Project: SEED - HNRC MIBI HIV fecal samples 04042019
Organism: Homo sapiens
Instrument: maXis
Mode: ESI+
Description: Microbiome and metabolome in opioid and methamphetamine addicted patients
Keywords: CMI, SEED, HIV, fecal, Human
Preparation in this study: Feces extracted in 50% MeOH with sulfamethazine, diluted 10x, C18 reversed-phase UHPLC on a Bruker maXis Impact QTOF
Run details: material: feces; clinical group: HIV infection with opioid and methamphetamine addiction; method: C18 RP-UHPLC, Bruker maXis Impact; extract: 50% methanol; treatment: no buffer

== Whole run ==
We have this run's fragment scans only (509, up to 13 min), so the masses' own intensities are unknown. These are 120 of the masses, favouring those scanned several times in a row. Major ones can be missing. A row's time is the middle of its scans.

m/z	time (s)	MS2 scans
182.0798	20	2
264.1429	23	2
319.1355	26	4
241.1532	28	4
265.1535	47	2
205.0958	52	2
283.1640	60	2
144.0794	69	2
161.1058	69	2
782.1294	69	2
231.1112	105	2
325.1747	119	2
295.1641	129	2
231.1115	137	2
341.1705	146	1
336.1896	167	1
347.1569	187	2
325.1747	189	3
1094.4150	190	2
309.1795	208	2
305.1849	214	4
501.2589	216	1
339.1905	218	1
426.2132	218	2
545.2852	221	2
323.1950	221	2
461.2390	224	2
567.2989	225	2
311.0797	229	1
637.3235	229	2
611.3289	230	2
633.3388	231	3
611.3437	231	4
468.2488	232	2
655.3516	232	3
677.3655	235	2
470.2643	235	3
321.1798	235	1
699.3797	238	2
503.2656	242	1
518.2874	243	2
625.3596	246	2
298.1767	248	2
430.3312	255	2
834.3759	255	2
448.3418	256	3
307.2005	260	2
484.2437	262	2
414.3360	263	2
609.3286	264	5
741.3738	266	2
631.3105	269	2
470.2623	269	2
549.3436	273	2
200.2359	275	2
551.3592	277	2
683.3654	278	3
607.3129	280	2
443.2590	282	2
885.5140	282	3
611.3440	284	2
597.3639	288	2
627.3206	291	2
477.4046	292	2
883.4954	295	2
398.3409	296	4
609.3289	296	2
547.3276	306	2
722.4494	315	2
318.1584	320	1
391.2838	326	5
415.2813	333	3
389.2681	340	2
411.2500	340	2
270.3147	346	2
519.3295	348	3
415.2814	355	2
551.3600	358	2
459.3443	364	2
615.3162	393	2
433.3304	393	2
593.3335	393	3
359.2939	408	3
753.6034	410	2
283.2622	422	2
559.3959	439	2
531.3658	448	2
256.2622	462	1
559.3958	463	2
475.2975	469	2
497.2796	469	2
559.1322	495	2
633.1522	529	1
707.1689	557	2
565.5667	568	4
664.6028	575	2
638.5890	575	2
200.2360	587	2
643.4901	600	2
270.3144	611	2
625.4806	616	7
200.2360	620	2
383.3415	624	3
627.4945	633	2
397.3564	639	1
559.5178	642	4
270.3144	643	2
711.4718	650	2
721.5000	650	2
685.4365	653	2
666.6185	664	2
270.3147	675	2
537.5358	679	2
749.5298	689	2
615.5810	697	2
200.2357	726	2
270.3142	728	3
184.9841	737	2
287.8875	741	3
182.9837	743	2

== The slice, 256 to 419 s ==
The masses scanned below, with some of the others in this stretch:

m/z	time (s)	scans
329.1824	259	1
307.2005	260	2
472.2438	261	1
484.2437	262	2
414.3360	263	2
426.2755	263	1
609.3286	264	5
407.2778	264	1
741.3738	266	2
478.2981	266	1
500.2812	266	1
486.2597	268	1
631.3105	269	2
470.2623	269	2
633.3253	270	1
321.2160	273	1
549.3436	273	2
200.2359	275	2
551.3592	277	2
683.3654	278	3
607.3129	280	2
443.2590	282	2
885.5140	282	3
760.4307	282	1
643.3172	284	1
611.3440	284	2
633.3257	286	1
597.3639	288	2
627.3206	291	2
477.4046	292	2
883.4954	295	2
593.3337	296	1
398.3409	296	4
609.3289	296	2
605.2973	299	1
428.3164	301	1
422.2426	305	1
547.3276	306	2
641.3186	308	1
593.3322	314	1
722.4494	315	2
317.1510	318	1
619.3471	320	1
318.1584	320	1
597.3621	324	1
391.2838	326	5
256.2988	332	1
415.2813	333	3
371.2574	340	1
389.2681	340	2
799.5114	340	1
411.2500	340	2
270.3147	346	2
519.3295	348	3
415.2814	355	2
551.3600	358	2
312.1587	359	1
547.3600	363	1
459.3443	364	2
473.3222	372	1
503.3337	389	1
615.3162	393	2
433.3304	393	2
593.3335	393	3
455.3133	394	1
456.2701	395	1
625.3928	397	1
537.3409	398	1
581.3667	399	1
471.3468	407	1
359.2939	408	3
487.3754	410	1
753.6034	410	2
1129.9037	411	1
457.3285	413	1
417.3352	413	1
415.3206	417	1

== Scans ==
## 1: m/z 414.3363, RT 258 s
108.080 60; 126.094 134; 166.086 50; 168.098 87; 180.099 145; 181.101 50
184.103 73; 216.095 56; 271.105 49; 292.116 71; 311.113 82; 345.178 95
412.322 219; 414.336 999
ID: Low-mass fragments fit 108.080 C7H10N+. Formula: undetermined. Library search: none.

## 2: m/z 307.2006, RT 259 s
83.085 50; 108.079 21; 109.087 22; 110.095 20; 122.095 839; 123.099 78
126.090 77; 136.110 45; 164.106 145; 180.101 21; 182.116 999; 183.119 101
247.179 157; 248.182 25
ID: Ion formula probably C17H27N2O3+. (p = 0.51).
Peak formulas, by exact mass: 247.179: C15H23N2O+ | 182.116: C10H16NO2+ | 164.106: C10H14NO+ | 136.110: C9H14N+ | 126.090: C7H12NO+ | 122.095: C8H12N+ | 83.085: C6H11+

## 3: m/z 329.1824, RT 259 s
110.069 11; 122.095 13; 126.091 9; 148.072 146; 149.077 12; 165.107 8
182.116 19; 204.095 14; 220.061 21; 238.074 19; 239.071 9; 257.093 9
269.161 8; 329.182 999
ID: Ion formula probably C17H26N2NaO3+. A better scan would help confirm this. (p = 0.82).
Peak formulas, by exact mass: 329.182: C17H26N2NaO3+ precursor | 269.161: C15H22N2NaO+ | 182.116: C10H16NO2+ | 148.072: C7H11NNaO+ | 126.091: C7H12NO+ | 122.095: C8H12N+

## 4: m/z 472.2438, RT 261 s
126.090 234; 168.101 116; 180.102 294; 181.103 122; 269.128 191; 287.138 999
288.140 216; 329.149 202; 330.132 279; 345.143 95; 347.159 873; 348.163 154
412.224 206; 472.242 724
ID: C25H34N3O6+; most likely C25H33N3O6 as [M+H]+. No structure assigned. (p = 0.89). Class: Tetrapyrroles and derivatives.
Peak formulas, by exact mass: 472.242: C25H34N3O6+ precursor | 330.132: C18H20NO5+ | 287.138: C16H19N2O3+ | 269.128: C16H17N2O2+ | 168.101: C9H14NO2+ | 126.090: C7H12NO+

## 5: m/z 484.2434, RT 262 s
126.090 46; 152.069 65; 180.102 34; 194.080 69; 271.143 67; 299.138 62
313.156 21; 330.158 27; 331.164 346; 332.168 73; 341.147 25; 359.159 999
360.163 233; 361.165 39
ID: Ion formula probably C26H34N3O6+. (p = 0.66).
Peak formulas, by exact mass: 299.138: C17H19N2O3+ | 271.143: C16H19N2O2+ | 194.080: C10H12NO3+ | 152.069: C8H10NO2+ | 126.090: C7H12NO+

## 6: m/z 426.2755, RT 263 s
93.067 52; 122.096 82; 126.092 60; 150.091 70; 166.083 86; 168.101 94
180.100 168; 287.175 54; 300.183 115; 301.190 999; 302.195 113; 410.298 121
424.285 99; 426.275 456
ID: Ion formula probably C25H36N3O3+. (p = 0.69).
Peak formulas, by exact mass: 426.275: C25H36N3O3+ precursor | 168.101: C9H14NO2+ | 150.091: C9H12NO+ | 122.096: C8H12N+

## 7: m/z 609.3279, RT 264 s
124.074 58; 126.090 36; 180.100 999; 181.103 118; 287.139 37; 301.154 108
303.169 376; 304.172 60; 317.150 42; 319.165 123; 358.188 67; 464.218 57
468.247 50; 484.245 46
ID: C33H45N4O7+; most likely C33H44N4O7 as [M+H]+. No structure assigned. (p = 0.83). Class: Tetrapyrroles and derivatives.
Peak formulas, by exact mass: 484.245: C31H34NO4+ | 358.188: C23H24N3O+ | 317.150: C22H21O2+ | 124.074: C7H10NO+

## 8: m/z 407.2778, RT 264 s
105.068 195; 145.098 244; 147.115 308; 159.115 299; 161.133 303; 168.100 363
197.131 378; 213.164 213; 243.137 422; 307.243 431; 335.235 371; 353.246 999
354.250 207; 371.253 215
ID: [M+H]+ of C24H38O5, probably 3-alpha-7-beta-12-keto, CC(CCC(=O)O)C1CCC2C3C(O)CC4CC(O)CCC4(C)C3CC(=O)C12C. (p = 0.76).
Peak formulas, by exact mass: 371.253: C24H35O3+ | 353.246: C24H33O2+ | 335.235: C24H31O+ | 307.243: C16H35O5+ | 213.164: C16H21+ | 197.131: C15H17+ | 161.133: C12H17+ | 159.115: C12H15+ | 147.115: C11H15+ | 145.098: C11H13+ | 105.068: C8H9+
Structure candidates for C24H38O5 [M+H]+, most likely first: 3-alpha-7-beta-12-keto, CC(CCC(=O)O)C1CCC2C3C(O)CC4CC(O)CCC4(C)C3CC(=O)C12C 0.76 | CC(CCC(=O)O)C1CC(=O)C2C3CCC4CC(O)CCC4(C)C3CC(O)C12C 0.03 | none of these 0.21

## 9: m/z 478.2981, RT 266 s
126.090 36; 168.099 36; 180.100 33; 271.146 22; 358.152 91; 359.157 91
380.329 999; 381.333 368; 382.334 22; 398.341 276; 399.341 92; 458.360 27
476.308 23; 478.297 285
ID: Ion formula probably C27H44NO4S+. (p = 0.63). Class: Steroids and steroid derivatives.
Peak formulas, by exact mass: 478.297: C27H44NO4S+ precursor | 398.341: C27H44NO+ | 380.329: C27H42N+

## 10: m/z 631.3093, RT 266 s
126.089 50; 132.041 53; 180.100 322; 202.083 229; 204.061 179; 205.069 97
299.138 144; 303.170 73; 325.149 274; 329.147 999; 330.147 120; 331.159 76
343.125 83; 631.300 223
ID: Comes out with scan 7, and the two masses fit one molecule, C33H44N4O7, as [M+H]+ there and [M+Na]+ here. The ion is then C33H44N4NaO7+.
Peak formulas, by exact mass: 631.300: C33H44N4NaO7+ precursor | 132.041: C6H7NNaO+

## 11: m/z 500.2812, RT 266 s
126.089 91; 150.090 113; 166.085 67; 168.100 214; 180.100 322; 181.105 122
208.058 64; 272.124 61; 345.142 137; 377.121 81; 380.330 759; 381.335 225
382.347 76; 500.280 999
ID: Ion formula probably C27H43NNaO4S+. A better scan would help confirm this.

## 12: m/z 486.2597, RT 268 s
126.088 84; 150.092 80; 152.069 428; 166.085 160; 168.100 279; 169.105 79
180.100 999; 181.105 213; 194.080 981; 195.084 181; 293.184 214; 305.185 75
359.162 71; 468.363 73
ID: C26H36N3O6+; most likely C26H35N3O6 as [M+H]+. No structure assigned. (p = 0.79).
Peak formulas, by exact mass: 359.162: C24H23O3+ | 293.184: C16H25N2O3+ | 194.080: C10H12NO3+ | 168.100: C9H14NO2+ | 166.085: C9H12NO2+ | 152.069: C8H10NO2+
Structure candidates for C26H35N3O6 [M+H]+, most likely first: CCC1C(=O)NC(Cc2[nH]c(Cc3[nH]c(C=O)c(C)c3CCC(=O)O)c(CCC(=O)O)c2C)C1C (in silico) 0.12 | none of these 0.88

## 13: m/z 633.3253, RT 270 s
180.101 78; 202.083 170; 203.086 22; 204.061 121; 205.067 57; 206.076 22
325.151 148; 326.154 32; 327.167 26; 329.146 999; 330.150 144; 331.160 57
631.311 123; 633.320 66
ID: Ion formula probably C33H46N4NaO7+. Another ion of the same compound would help confirm this. (p = 0.69)

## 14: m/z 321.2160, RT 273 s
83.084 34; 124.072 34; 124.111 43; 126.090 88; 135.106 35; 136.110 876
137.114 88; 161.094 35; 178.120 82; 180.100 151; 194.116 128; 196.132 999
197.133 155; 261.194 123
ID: Ion formula probably C18H29N2O3+. (p = 0.81).
Peak formulas, by exact mass: 261.194: C16H25N2O+ | 196.132: C11H18NO2+ | 194.116: C11H16NO2+ | 178.120: C11H16NO+ | 136.110: C9H14N+ | 126.090: C7H12NO+ | 124.111: C8H14N+

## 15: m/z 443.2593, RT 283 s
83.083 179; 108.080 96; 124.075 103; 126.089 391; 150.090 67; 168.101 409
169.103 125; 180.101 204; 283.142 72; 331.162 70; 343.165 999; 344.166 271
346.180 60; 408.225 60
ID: Low-mass fragments fit 108.080 C7H10N+, 83.083 C6H11+. Formula: undetermined. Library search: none.

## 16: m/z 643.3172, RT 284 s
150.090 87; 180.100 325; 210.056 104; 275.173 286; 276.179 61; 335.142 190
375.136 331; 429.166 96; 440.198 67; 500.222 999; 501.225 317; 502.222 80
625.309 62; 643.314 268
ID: Ion formula probably C33H47N4O7S+. A better scan would help confirm this. (p = 0.56).
Peak formulas, by exact mass: 643.314: C33H47N4O7S+ precursor | 275.173: C16H23N2O2+ | 210.056: C10H12NO2S+ | 150.090: C9H12NO+

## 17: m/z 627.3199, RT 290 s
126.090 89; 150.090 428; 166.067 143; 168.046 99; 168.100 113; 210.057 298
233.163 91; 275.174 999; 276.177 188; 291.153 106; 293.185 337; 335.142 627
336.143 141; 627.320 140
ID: C33H47N4O6S+; most likely C33H46N4O6S as [M+H]+. No structure assigned. A better scan would help confirm this. (p = 0.75).
Peak formulas, by exact mass: 627.320: C33H47N4O6S+ precursor | 233.163: C14H21N2O+ | 210.057: C10H12NO2S+ | 168.100: C9H14NO2+ | 168.046: C8H10NOS+ | 166.067: C9H12NS+ | 150.090: C9H12NO+ | 126.090: C7H12NO+

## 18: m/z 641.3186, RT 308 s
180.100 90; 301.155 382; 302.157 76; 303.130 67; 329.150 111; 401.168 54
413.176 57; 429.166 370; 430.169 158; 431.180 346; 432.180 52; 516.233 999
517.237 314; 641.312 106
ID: Candidate ion formulas, none certain: C30H49N4O9S+, score 0.09. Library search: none.

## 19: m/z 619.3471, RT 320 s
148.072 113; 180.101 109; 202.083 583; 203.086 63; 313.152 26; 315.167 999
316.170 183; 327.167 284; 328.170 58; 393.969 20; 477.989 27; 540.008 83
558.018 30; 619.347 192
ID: [M+Na]+ of C33H48N4O6, probably Stercobilinogen, CCC1C(=O)NC(Cc2[nH]c(Cc3[nH]c(CC4NC(=O)C(C)C4CC)c(C)c3CCC(=O)O)c(CCC(=O)O)c2C)C1C. (p = 0.71).
Peak formulas, by exact mass: 619.347: C33H48N4NaO6+ precursor | 148.072: C7H11NNaO+
Structure candidates for C33H48N4O6 [M+Na]+, most likely first: Stercobilinogen, CCC1C(=O)NC(Cc2[nH]c(Cc3[nH]c(CC4NC(=O)C(C)C4CC)c(C)c3CCC(=O)O)c(CCC(=O)O)c2C)C1C 0.71 | none of these 0.29

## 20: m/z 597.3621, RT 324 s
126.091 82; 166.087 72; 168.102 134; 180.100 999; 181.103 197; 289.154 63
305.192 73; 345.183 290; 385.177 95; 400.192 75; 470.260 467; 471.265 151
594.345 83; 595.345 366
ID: Elutes with scan 19, and together they fit one molecule, C33H48N4O6, as [M+Na]+ there and [M+H]+ here. Tentatively Stercobilinogen, CCC1C(=O)NC(Cc2[nH]c(Cc3[nH]c(CC4NC(=O)C(C)C4CC)c(C)c3CCC(=O)O)c(CCC(=O)O)c2C)C1C or a related isomer (C33H48N4O6, [M+H]+). (p = 0.52). Class: Tetrapyrroles and derivatives.
Peak formulas, by exact mass: 470.260: C26H36N3O5+ | 345.183: C24H25O2+ | 168.102: C9H14NO2+ | 126.091: C7H12NO+
Structure candidates for C33H48N4O6 [M+H]+, most likely first: Stercobilinogen, CCC1C(=O)NC(Cc2[nH]c(Cc3[nH]c(CC4NC(=O)C(C)C4CC)c(C)c3CCC(=O)O)c(CCC(=O)O)c2C)C1C 0.41 | none of these 0.59

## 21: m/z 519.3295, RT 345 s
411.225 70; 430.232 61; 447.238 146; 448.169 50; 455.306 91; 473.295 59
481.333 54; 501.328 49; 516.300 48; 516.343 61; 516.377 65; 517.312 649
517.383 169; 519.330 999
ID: Ion formula probably C28H48NaO7+. A better scan would help confirm this.

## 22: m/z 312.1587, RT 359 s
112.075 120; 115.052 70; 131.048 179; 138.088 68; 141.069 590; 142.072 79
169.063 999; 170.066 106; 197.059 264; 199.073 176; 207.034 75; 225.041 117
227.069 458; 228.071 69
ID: [M+H]+ of C19H21NO3, probably Piperettine, O=C(C=CC=CC=Cc1ccc2c(c1)OCO2)N1CCCCC1. (p = 0.70). Class: Benzodioxoles.
Peak formulas, by exact mass: 227.069: C14H11O3+ | 199.073: C13H11O2+ | 197.059: C13H9O2+ | 169.063: C12H9O+ | 141.069: C11H9+ | 131.048: C9H7O+ | 115.052: C9H7+ | 112.075: C6H10NO+
Structure candidates for C19H21NO3 [M+H]+, most likely first: Piperettine, O=C(C=CC=CC=Cc1ccc2c(c1)OCO2)N1CCCCC1 0.70 | none of these 0.30

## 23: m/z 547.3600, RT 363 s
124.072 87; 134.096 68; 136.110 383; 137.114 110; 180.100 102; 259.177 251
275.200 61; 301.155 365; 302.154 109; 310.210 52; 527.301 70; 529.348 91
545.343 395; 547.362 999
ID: Neutral losses: H2O to 529.348. Low-mass fragments fit 134.096 C9H12N+. Formula: undetermined. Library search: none.

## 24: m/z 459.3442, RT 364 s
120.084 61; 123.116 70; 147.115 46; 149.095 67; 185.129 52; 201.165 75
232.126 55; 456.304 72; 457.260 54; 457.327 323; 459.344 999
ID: The ion is C29H47O4+. A better scan would help confirm this.

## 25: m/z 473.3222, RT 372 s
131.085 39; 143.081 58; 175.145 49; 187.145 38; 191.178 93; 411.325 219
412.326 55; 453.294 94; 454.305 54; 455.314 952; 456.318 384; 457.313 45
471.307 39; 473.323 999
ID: Ion formula probably C27H46NaO5+. A better scan would help confirm this.

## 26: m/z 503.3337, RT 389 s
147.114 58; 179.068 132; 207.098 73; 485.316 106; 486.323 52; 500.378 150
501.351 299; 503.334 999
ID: Ion formula probably C28H48NaO6+. A better scan would help confirm this.

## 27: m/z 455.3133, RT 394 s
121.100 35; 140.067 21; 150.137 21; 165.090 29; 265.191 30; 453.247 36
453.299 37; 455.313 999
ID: The ion is C27H44NaO4+. Another ion of the same compound would help confirm this. (p = 0.98).
Peak formulas, by exact mass: 455.313: C27H44NaO4+ precursor | 165.090: C10H13O2+ | 121.100: C9H13+

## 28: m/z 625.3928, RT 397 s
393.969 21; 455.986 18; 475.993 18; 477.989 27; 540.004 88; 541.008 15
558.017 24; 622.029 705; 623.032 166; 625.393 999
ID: The ion is C32H58NaO10+. Another ion of the same compound would help confirm this.

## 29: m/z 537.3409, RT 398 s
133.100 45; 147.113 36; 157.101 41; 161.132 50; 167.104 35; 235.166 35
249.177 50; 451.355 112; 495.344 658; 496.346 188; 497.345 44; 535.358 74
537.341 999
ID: The ion is C28H50NaO8+. Another ion of the same compound would help confirm this.

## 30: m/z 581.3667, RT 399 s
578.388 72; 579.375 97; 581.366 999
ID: The ion is C30H54NaO9+. Another ion of the same compound would help confirm this.

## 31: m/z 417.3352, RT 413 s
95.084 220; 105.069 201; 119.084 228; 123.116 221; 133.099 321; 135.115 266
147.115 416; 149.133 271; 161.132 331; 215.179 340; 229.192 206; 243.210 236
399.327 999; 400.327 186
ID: The ion is C27H45O3+. (p = 1.00).
Peak formulas, by exact mass: 243.210: C18H27+ | 229.192: C17H25+ | 215.179: C16H23+ | 161.132: C12H17+ | 147.115: C11H15+ | 135.115: C10H15+ | 133.099: C10H13+ | 123.116: C9H15+ | 119.084: C9H11+ | 105.069: C8H9+ | 95.084: C7H11+

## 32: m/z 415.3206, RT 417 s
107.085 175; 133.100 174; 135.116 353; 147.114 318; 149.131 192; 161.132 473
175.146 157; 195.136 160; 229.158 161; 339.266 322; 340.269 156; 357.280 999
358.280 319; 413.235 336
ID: The ion is C27H43O3+. (p = 1.00). Class: Steroids and steroid derivatives.
Peak formulas, by exact mass: 339.266: C24H35O+ | 229.158: C16H21O+ | 195.136: C12H19O2+ | 175.146: C13H19+ | 161.132: C12H17+ | 149.131: C11H17+ | 147.114: C11H15+ | 135.116: C10H15+ | 133.100: C10H13+ | 107.085: C8H11+

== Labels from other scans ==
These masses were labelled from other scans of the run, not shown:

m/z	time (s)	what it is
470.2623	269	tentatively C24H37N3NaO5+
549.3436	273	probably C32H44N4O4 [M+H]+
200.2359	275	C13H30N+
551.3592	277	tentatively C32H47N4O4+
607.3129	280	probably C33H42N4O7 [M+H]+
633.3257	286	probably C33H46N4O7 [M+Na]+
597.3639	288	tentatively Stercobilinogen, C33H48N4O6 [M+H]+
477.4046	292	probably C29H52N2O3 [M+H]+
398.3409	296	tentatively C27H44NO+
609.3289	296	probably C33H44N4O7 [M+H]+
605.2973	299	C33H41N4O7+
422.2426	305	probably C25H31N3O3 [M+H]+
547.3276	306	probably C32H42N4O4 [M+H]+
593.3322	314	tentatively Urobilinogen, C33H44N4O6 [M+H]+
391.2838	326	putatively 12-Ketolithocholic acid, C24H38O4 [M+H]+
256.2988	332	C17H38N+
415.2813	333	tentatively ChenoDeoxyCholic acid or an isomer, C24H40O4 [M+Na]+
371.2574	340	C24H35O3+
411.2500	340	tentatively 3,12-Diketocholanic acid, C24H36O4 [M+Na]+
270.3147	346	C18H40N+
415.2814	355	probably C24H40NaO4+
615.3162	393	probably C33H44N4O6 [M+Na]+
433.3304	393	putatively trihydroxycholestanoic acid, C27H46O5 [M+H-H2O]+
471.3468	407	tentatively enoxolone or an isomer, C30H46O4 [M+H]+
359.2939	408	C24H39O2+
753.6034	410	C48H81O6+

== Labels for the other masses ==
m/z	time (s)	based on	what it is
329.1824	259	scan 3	tentatively C17H26N2NaO3+
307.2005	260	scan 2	tentatively C17H27N2O3+
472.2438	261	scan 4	probably C25H33N3O6 [M+H]+
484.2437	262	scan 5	tentatively C26H34N3O6+
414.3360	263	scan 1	unassigned
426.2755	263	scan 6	tentatively C25H36N3O3+
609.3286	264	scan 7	probably C33H44N4O7 [M+H]+
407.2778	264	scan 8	likely 3-alpha-7-beta-12-keto, C24H38O5 [M+H]+
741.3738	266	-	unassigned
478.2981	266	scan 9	tentatively C27H44NO4S+
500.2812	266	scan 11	tentatively C27H43NNaO4S+
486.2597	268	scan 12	probably C26H35N3O6 [M+H]+
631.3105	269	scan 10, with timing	probably [M+Na]+ of the molecule that gives 609.3286 (C33H44N4O7)
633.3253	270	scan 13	tentatively C33H46N4NaO7+
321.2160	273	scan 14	tentatively C18H29N2O3+
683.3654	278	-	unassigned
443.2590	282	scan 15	unassigned
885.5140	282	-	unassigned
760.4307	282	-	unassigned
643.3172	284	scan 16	tentatively C33H47N4O7S+
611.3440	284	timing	probably [M+H]+ of the molecule that gives 633.3257 (C33H46N4O7)
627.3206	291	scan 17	probably C33H46N4O6S [M+H]+
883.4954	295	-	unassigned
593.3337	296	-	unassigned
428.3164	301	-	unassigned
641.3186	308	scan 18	unassigned
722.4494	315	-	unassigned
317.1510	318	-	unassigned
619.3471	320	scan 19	likely Stercobilinogen, C33H48N4O6 [M+Na]+
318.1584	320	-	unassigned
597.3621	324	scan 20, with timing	probably [M+H]+ of the molecule that gives 619.3471 (likely Stercobilinogen)
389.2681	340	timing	probably [M+H]+ of the molecule that gives 411.2500 (tentatively 3,12-Diketocholanic acid)
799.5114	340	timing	probably [2M+Na]+ of the molecule that gives 411.2500 (tentatively 3,12-Diketocholanic acid)
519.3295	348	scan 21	tentatively C28H48NaO7+
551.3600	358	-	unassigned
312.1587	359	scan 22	likely Piperettine, C19H21NO3 [M+H]+
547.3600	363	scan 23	unassigned
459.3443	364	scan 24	probably C29H47O4+
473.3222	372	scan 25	tentatively C27H46NaO5+
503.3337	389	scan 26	tentatively C28H48NaO6+
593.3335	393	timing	probably [M+H]+ of the molecule that gives 615.3162 (C33H44N4O6)
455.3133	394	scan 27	probably C27H44NaO4+
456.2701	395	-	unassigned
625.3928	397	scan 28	probably C32H58NaO10+
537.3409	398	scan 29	probably C28H50NaO8+
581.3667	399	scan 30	probably C30H54NaO9+
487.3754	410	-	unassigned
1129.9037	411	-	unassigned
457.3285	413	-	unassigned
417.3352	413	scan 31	C27H45O3+
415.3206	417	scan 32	C27H43O3+

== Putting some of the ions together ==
- At 264 s, 2 masses probably come from one molecule, C33H44N4O7: 609.3286 [M+H]+ and 631.3105 [M+Na]+.
- At 286 s, 2 masses probably come from one molecule, C33H46N4O7: 633.3257 [M+Na]+ and 611.3440 [M+H]+.
- At 320 s, 2 masses probably come from one molecule, likely Stercobilinogen (C33H48N4O6): 619.3471 [M+Na]+ and 597.3621 [M+H]+.
- At 340 s, 3 masses probably come from one molecule, tentatively 3,12-Diketocholanic acid (C24H36O4): 411.2500 [M+Na]+, 389.2681 [M+H]+ and 799.5114 [2M+Na]+.
- At 393 s, 2 masses probably come from one molecule, C33H44N4O6: 615.3162 [M+Na]+ and 593.3335 [M+H]+.